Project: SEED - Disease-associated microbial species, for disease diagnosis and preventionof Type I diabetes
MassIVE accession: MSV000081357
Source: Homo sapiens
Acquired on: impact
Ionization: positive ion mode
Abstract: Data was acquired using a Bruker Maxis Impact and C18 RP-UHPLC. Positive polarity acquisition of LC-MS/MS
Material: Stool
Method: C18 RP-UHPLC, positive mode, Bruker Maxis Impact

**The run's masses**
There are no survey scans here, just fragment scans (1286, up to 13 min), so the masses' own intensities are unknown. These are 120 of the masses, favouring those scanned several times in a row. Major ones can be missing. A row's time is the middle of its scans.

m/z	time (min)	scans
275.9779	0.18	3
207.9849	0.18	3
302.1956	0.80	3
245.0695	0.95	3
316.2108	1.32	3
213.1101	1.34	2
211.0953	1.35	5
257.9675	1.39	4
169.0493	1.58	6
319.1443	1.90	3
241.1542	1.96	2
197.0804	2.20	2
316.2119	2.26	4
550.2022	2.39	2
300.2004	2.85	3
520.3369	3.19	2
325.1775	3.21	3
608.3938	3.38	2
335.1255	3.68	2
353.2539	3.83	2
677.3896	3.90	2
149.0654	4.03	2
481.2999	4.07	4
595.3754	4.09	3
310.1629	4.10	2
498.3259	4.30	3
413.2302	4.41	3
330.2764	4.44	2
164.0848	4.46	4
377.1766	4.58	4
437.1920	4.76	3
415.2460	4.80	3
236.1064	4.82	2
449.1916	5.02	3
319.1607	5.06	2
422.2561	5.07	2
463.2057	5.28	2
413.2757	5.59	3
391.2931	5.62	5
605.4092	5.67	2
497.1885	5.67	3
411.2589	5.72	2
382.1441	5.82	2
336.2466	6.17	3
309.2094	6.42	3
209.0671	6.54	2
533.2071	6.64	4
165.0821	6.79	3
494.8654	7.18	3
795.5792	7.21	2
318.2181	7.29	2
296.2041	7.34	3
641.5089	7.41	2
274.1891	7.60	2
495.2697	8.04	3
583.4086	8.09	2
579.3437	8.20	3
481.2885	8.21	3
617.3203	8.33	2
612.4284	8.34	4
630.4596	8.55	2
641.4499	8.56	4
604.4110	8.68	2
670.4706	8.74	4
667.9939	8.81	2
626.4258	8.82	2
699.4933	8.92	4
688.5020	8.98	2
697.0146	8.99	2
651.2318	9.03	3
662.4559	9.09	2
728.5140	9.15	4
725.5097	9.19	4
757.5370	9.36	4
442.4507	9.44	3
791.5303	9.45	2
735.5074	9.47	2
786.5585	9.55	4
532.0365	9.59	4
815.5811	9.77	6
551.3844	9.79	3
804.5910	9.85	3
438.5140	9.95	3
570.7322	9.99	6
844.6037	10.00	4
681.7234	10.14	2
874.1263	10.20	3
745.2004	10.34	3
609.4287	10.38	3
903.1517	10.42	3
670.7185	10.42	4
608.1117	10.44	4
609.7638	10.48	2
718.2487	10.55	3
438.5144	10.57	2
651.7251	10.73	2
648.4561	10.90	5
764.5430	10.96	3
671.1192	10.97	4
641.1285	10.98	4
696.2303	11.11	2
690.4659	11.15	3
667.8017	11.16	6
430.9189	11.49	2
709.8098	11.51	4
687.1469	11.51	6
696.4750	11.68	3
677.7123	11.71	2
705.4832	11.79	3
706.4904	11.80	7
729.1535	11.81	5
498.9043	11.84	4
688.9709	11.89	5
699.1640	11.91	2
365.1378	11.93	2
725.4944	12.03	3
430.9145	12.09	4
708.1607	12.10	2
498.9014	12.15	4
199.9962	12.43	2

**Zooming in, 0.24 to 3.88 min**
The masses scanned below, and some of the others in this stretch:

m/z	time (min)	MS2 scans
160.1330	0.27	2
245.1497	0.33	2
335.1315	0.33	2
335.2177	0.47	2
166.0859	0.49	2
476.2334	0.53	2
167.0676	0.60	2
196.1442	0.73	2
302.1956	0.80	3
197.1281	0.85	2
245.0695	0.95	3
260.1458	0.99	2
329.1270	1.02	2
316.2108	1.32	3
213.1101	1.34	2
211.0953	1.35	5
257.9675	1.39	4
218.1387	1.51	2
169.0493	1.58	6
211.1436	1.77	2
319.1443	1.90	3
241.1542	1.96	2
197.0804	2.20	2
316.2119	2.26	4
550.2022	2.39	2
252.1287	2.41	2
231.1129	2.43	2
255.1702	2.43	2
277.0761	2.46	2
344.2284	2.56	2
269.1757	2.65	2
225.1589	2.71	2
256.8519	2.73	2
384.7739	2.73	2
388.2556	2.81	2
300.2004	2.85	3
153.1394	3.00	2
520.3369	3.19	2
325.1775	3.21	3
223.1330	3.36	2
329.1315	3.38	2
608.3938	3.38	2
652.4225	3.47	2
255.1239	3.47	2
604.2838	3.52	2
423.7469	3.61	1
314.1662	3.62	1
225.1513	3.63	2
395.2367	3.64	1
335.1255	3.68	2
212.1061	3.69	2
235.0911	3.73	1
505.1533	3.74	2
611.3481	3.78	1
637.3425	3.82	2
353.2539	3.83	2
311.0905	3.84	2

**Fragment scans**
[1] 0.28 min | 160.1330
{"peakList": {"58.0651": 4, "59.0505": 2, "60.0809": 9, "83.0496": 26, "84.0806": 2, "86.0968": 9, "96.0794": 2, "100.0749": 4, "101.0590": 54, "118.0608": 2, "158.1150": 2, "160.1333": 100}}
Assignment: The ion is C8H18NO2+.
Peak assignments:
- 58.0651 C3H8N+
- 59.0505 C3H7O+
- 60.0809 C3H10N+
- 83.0496 C5H7O+
- 86.0968 C5H12N+
- 96.0794 C6H10N+
- 100.0749 C5H10NO+
- 101.0590 C5H9O2+
- 160.1333 precursor

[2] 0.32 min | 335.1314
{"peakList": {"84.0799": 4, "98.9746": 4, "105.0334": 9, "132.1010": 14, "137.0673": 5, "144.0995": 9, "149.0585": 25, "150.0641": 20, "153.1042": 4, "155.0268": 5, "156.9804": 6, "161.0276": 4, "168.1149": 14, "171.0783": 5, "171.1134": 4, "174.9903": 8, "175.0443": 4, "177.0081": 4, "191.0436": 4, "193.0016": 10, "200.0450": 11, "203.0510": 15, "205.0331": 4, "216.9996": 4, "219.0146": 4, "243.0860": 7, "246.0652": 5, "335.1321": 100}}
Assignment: Low-mass fragments fit 153.1042 C8H13N2O+, 84.0799 C5H10N+. Possible markers: 84.0799 (lysine or pipecolate immonium).

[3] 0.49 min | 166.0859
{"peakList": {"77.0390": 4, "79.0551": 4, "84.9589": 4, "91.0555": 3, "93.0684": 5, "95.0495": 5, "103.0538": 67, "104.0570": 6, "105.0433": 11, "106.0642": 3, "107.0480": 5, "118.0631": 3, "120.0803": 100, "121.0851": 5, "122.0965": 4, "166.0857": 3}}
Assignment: Phenylalanine, C9H11NO2, [M+H]+, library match (level 2). SMILES NC(Cc1ccccc1)C(=O)O Regioisomers cannot be ruled out by MS2.
Peak assignments:
- 79.0551 C6H7+
- 91.0555 C7H7+ benzyl/tropylium
- 93.0684 C7H9+
- 95.0495 C6H7O+
- 103.0538 C8H7+
- 107.0480 C7H7O+
- 120.0803 C8H10N+ phenylalanine immonium
- 166.0857 precursor

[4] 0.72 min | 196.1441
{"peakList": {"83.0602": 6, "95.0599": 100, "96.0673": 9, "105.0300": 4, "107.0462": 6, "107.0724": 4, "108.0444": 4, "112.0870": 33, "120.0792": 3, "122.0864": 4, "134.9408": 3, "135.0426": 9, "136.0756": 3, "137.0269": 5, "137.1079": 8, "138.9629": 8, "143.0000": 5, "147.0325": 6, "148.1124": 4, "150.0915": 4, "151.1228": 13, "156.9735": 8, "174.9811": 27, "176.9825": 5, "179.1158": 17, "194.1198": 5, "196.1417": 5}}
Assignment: Ion C10H18N3O+, likely [M+H]+ of C10H17N3O; structure open.
Peak assignments:
- 83.0602 C4H7N2+
- 95.0599 C5H7N2+
- 108.0444 C6H6NO+
- 112.0870 C5H10N3+
- 137.1079 C8H13N2+
- 151.1228 C9H15N2+

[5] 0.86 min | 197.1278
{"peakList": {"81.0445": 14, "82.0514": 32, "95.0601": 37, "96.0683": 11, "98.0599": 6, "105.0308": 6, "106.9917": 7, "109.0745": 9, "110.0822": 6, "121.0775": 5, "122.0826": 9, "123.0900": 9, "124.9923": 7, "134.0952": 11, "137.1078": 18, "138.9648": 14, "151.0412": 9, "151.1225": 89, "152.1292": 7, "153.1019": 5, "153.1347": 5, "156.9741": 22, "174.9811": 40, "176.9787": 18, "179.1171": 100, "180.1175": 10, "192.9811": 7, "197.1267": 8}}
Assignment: Ion C10H17N2O2+, likely [M+H]+ of C10H16N2O2; structure open.
Possible structures for C10H16N2O2 [M+H]+ (probability):
- 0.15 7-(1H-imidazol-2-yl)heptanoic acid, O=C(O)CCCCCCc1ncc[nH]1
- 0.08 7-(1H-imidazol-5-yl)heptanoic acid, O=C(O)CCCCCCc1cnc[nH]1
- 0.77 something else
Peak assignments:
- 81.0445 C4H5N2+
- 95.0601 C5H7N2+
- 98.0599 C5H8NO+
- 109.0745 C6H9N2+
- 121.0775 C7H9N2+
- 123.0900 C7H11N2+
- 134.0952 C9H12N+
- 137.1078 C8H13N2+
- 151.1225 C9H15N2+
- 153.1019 C8H13N2O+
- 179.1171 C10H15N2O+
- 197.1267 precursor

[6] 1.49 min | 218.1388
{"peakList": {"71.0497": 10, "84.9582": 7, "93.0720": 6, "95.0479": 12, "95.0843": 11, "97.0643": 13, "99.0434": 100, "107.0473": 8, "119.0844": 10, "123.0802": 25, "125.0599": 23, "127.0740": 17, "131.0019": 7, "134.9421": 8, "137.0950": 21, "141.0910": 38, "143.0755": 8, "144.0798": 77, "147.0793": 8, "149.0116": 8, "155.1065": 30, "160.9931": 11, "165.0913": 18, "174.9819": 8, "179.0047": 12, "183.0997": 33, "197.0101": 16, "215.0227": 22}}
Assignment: Ion C10H20NO4+, likely [M+NH4]+ of C10H16O4; structure open.
Possible structures for C10H16O4 [M+NH4]+ (probability):
- 0.32 6,9-dioxo-decanoic acid, CC(=O)CCC(=O)CCCCC(=O)O
- 0.03 4-acetyl-4-hydroxyoctane-2,7-dione, CC(=O)CCC(O)(CC(C)=O)C(C)=O
- 0.65 something else
Peak assignments:
- 71.0497 C4H7O+
- 95.0479 C6H7O+
- 95.0843 C7H11+
- 97.0643 C6H9O+
- 99.0434 C5H7O2+
- 119.0844 C9H11+
- 123.0802 C8H11O+
- 125.0599 C7H9O2+
- 127.0740 C7H11O2+
- 137.0950 C9H13O+
- 141.0910 C8H13O2+
- 147.0793 C10H11O+
- 155.1065 C9H15O2+
- 165.0913 C10H13O2+
- 183.0997 C10H15O3+

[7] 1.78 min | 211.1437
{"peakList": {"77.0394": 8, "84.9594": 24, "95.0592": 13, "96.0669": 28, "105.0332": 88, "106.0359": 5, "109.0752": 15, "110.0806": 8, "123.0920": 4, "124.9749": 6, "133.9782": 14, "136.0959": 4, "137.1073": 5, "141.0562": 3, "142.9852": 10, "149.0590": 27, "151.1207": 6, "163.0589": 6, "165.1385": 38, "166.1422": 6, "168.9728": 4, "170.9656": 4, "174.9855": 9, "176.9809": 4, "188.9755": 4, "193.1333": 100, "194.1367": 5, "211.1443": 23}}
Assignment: Ion C11H19N2O2+, likely [M+H]+ of C11H18N2O2; structure open.
Possible structures for C11H18N2O2 [M+H]+ (probability):
- 0.14 8-(1H-imidazol-2-yl)octanoic acid, O=C(O)CCCCCCCc1ncc[nH]1
- 0.07 8-(1H-imidazol-5-yl)octanoic acid, O=C(O)CCCCCCCc1cnc[nH]1
- 0.04 7-(1-methylimidazol-2-yl)heptanoic acid, Cn1ccnc1CCCCCCC(=O)O
- 0.75 something else
Peak assignments:
- 77.0394 C6H5+
- 95.0592 C5H7N2+
- 105.0332 C7H5O+
- 109.0752 C6H9N2+
- 137.1073 C8H13N2+
- 165.1385 C10H17N2+
- 193.1333 C11H17N2O+
- 211.1443 precursor

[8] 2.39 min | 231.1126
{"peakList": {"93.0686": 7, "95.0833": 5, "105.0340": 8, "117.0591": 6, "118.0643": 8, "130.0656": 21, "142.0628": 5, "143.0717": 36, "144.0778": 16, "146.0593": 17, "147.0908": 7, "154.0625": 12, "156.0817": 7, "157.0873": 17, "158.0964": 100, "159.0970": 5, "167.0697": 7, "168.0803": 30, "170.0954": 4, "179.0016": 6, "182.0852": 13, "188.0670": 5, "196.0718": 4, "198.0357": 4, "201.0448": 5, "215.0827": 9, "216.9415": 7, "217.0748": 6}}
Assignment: C13H14N2O2, [M+H]+: Tetrahydroharman-3-carboxylic acid or an isomer (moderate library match). CC1NC(C(=O)O)Cc2c1[nH]c1ccccc21.
Peak assignments:
- 118.0643 C8H8N+
- 130.0656 C9H8N+
- 146.0593 C9H8NO+
- 156.0817 C11H10N+
- 158.0964 C11H12N+
- 168.0803 C12H10N+
- 170.0954 C12H12N+

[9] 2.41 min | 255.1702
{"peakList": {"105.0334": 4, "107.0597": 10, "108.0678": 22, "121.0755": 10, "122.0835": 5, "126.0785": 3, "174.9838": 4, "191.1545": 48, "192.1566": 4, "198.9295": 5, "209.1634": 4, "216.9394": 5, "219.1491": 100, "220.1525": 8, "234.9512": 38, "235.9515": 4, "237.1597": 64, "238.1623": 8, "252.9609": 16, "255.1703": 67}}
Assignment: Ion C13H23N2O3+, likely [M+H]+ of C13H22N2O3; structure open. Likely class: Hydroxy acids and derivatives.
Peak assignments:
- 107.0597 C6H7N2+
- 121.0755 C7H9N2+
- 191.1545 C12H19N2+
- 219.1491 C13H19N2O+
- 237.1597 C13H21N2O2+
- 255.1703 precursor

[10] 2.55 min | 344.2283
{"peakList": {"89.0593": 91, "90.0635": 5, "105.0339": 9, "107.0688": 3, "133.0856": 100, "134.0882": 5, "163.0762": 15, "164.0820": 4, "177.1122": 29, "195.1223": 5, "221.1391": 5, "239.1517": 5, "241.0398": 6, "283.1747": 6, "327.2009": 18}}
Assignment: [M+NH4]+ of C14H30O8: heptaethylene glycol, OCCOCCOCCOCCOCCOCCOCCO.
Possible structures for C14H30O8 [M+NH4]+ (probability):
- 0.93 heptaethylene glycol, OCCOCCOCCOCCOCCOCCOCCO
- 0.07 something else
Peak assignments:
- 89.0593 C4H9O2+
- 105.0339 C7H5O+
- 133.0856 C6H13O3+
- 163.0762 C10H11O2+
- 177.1122 C8H17O4+
- 195.1223 C8H19O5+
- 283.1747 C12H27O7+
- 327.2009 C14H31O8+

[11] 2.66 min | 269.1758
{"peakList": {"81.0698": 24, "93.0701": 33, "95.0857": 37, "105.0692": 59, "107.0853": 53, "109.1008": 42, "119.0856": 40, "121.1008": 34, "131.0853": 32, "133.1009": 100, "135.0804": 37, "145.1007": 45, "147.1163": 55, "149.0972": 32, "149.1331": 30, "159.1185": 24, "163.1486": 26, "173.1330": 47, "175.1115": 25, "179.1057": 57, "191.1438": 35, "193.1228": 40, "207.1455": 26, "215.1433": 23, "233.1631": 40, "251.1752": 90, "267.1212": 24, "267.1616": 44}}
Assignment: Ion C15H25O4+, likely [M+H]+ of C15H24O4; structure open.
Possible structures for C15H24O4 [M+H]+ (probability):
- 0.07 CC1CCC2C(C)COC3OC4(C)CCC1C32OO4
- 0.05 CC1CCC2C(C)(C)OC3OC4(C)CCC1C32OO4
- 0.04 Deoxydihydro-artemisinin, CC1CCC2C(C)C(O)OC3OC4(C)CCC1C32O4
- 0.84 something else
Peak assignments:
- 81.0698 C6H9+
- 93.0701 C7H9+
- 95.0857 C7H11+
- 105.0692 C8H9+
- 107.0853 C8H11+
- 109.1008 C8H13+
- 119.0856 C9H11+
- 121.1008 C9H13+
- 131.0853 C10H11+
- 133.1009 C10H13+
- 135.0804 C9H11O+
- 145.1007 C11H13+
- 147.1163 C11H15+
- 149.0972 C10H13O+
- 149.1331 C11H17+
- 159.1185 C12H15+
- 163.1486 C12H19+
- 173.1330 C13H17+
- 175.1115 C12H15O+
- 179.1057 C11H15O2+
- 191.1438 C13H19O+
- 193.1228 C12H17O2+
- 215.1433 C15H19O+

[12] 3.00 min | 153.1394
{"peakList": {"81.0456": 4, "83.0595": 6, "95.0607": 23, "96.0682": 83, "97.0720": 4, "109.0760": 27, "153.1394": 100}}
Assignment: The ion is C9H17N2+. Likely class: Azoles.
Peak assignments:
- 81.0456 C4H5N2+
- 83.0595 C4H7N2+
- 95.0607 C5H7N2+
- 109.0760 C6H9N2+
- 153.1394 precursor

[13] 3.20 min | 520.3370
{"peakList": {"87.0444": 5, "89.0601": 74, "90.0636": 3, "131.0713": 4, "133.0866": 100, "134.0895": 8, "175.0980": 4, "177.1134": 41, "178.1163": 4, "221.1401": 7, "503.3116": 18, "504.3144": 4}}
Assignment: Putatively undecaethylene glycol (C22H46O12, [M+NH4]+): OCCOCCOCCOCCOCCOCCOCCOCCOCCOCCOCCO.
Peak assignments:
- 87.0444 C4H7O2+
- 89.0601 C4H9O2+
- 131.0713 C6H11O3+
- 133.0866 C6H13O3+
- 175.0980 C8H15O4+
- 177.1134 C8H17O4+
- 221.1401 C10H21O5+
- 503.3116 C22H47O12+

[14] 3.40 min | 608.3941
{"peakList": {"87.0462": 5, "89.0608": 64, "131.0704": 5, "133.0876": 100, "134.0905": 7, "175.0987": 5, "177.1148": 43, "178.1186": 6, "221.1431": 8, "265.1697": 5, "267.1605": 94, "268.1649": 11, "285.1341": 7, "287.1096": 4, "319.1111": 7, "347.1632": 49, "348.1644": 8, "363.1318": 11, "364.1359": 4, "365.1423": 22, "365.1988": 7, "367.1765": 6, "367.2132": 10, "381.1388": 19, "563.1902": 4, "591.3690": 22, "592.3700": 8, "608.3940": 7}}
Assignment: The ion is C26H58NO14+.
Peak assignments:
- 89.0608 C4H9O2+
- 131.0704 C6H11O3+
- 133.0876 C6H13O3+
- 267.1605 C15H23O4+
- 285.1341 C14H21O6+

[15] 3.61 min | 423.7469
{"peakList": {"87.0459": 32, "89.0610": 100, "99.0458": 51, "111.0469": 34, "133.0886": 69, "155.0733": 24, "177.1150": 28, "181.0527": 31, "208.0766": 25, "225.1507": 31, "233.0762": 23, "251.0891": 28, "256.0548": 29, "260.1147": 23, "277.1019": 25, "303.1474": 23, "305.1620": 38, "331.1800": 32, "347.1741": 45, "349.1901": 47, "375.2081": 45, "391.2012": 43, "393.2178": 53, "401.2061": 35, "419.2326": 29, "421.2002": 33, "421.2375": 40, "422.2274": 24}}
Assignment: Low-mass fragments fit 99.0458 C5H7O2+, 89.0610 C4H9O2+, 87.0459 C4H7O2+. Possible markers: 89.0610 (polyethylene glycol unit).

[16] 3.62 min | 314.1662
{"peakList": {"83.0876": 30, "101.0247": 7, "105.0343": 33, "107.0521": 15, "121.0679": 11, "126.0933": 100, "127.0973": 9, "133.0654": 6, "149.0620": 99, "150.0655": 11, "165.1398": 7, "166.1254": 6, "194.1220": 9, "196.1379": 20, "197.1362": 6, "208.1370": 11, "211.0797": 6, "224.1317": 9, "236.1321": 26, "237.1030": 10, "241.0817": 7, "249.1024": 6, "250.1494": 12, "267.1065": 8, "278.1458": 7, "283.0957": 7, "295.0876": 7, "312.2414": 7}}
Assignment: Precursor loses CH2O2 + H2O to 250.1494. Low-mass fragments fit 165.1398 C10H17N2+, 126.0933 C7H12NO+.

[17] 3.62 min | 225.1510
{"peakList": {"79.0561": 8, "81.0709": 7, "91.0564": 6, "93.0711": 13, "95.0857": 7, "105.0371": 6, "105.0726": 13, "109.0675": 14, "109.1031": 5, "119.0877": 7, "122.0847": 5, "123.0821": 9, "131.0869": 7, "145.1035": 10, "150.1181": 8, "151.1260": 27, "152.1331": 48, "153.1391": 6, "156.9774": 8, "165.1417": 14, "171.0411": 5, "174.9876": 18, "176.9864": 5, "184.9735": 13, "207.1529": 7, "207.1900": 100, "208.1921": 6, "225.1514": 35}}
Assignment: Ion formula probably C13H21O3+. This scan alone may not settle the call. Some main peaks are unassigned, so the spectrum may be mixed.

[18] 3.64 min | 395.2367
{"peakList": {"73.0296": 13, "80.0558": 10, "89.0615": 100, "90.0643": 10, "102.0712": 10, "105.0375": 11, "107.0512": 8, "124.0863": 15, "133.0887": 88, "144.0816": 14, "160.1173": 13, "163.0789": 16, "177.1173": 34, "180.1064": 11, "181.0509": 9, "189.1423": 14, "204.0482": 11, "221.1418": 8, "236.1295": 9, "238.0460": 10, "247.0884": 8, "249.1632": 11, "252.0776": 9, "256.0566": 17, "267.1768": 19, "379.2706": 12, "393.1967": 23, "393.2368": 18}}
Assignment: Low-mass fragments fit 89.0615 C4H9O2+, 73.0296 C3H5O2+. Possible markers: 89.0615 (polyethylene glycol unit).

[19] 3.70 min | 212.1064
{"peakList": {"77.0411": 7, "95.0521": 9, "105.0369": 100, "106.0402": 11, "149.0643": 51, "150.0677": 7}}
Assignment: Candidate ion formulas, none certain: C6H18N3O3S+, score 0.46.

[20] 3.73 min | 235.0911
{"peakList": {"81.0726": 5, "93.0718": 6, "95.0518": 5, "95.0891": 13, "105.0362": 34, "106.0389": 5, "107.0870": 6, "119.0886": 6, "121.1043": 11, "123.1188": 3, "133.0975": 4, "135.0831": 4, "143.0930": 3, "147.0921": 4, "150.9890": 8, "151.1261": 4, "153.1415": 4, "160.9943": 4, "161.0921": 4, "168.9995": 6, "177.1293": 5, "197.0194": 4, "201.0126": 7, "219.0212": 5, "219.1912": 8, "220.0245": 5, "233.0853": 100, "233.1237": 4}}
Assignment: Low-mass fragments fit 107.0870 C8H11+, 93.0718 C7H9+.

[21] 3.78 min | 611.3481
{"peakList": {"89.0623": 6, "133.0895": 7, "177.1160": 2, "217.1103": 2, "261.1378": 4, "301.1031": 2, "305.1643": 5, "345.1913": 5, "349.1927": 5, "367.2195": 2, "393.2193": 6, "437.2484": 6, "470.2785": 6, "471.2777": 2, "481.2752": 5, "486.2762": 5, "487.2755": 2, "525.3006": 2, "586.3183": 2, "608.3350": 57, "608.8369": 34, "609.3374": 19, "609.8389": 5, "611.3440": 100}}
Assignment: Ion formula probably C33H47N4O7+. This scan alone may not settle the call.

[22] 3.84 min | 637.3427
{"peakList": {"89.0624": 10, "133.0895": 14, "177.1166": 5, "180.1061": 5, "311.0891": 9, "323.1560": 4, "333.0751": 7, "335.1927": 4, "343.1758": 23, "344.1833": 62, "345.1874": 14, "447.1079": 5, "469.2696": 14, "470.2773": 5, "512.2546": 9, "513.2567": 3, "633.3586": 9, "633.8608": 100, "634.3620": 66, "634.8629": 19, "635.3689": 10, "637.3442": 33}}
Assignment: Ion formula probably C34H50N2NaO8+. Another ion of the same compound would help confirm this. Some main peaks are unassigned, so the spectrum may be mixed.

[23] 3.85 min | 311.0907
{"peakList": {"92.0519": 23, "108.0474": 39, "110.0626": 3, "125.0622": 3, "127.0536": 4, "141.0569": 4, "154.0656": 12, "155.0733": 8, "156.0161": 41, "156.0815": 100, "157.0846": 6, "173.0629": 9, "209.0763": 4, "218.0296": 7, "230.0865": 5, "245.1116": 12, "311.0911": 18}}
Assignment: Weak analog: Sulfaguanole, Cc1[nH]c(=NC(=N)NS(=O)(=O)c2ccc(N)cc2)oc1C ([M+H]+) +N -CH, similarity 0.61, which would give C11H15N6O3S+.

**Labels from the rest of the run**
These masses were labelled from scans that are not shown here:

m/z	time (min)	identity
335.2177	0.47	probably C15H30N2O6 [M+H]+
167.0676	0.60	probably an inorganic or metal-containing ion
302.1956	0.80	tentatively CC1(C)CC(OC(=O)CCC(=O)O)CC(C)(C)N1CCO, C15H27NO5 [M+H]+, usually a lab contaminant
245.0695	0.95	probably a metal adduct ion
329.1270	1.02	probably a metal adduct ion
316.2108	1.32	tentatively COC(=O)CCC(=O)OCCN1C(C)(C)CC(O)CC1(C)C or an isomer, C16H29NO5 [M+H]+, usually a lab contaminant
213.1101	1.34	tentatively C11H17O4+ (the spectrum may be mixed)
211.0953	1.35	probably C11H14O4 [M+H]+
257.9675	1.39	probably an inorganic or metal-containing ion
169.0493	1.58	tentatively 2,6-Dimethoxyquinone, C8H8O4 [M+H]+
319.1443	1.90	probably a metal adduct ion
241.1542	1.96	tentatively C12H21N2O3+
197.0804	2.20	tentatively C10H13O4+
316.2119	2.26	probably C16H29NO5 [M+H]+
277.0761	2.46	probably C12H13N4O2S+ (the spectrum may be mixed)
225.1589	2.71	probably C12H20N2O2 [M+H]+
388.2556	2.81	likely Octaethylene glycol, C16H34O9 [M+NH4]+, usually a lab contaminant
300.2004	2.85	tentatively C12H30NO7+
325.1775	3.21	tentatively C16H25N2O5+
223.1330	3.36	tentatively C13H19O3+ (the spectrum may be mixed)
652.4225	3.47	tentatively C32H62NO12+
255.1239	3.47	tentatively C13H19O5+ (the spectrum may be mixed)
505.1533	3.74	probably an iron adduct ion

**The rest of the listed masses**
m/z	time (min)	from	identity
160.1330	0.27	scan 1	C8H18NO2+
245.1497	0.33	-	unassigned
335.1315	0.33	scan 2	unassigned
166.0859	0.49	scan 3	putatively Phenylalanine, C9H11NO2 [M+H]+
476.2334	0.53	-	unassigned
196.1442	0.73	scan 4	probably C10H17N3O [M+H]+
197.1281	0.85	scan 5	probably C10H16N2O2 [M+H]+
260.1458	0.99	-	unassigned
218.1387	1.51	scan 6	probably C10H16O4 [M+NH4]+
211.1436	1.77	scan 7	probably C11H18N2O2 [M+H]+
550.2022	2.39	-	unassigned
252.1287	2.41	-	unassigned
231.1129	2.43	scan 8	tentatively Tetrahydroharman-3-carboxylic acid or an isomer, C13H14N2O2 [M+H]+
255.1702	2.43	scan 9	probably C13H22N2O3 [M+H]+
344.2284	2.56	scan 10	heptaethylene glycol, C14H30O8 [M+NH4]+, usually a lab contaminant
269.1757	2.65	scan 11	probably C15H24O4 [M+H]+
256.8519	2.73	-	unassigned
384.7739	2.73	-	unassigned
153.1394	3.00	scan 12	C9H17N2+
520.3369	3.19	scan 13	putatively undecaethylene glycol, C22H46O12 [M+NH4]+, usually a lab contaminant
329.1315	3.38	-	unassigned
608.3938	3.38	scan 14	C26H58NO14+
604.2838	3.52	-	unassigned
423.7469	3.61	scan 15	unassigned
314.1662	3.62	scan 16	unassigned
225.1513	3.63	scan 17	tentatively C13H21O3+ (the spectrum may be mixed)
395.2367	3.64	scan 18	unassigned
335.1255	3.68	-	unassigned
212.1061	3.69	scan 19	unassigned
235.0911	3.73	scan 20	unassigned
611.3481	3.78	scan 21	tentatively C33H47N4O7+
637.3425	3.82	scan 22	tentatively C34H50N2NaO8+ (the spectrum may be mixed)
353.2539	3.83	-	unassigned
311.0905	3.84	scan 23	unassigned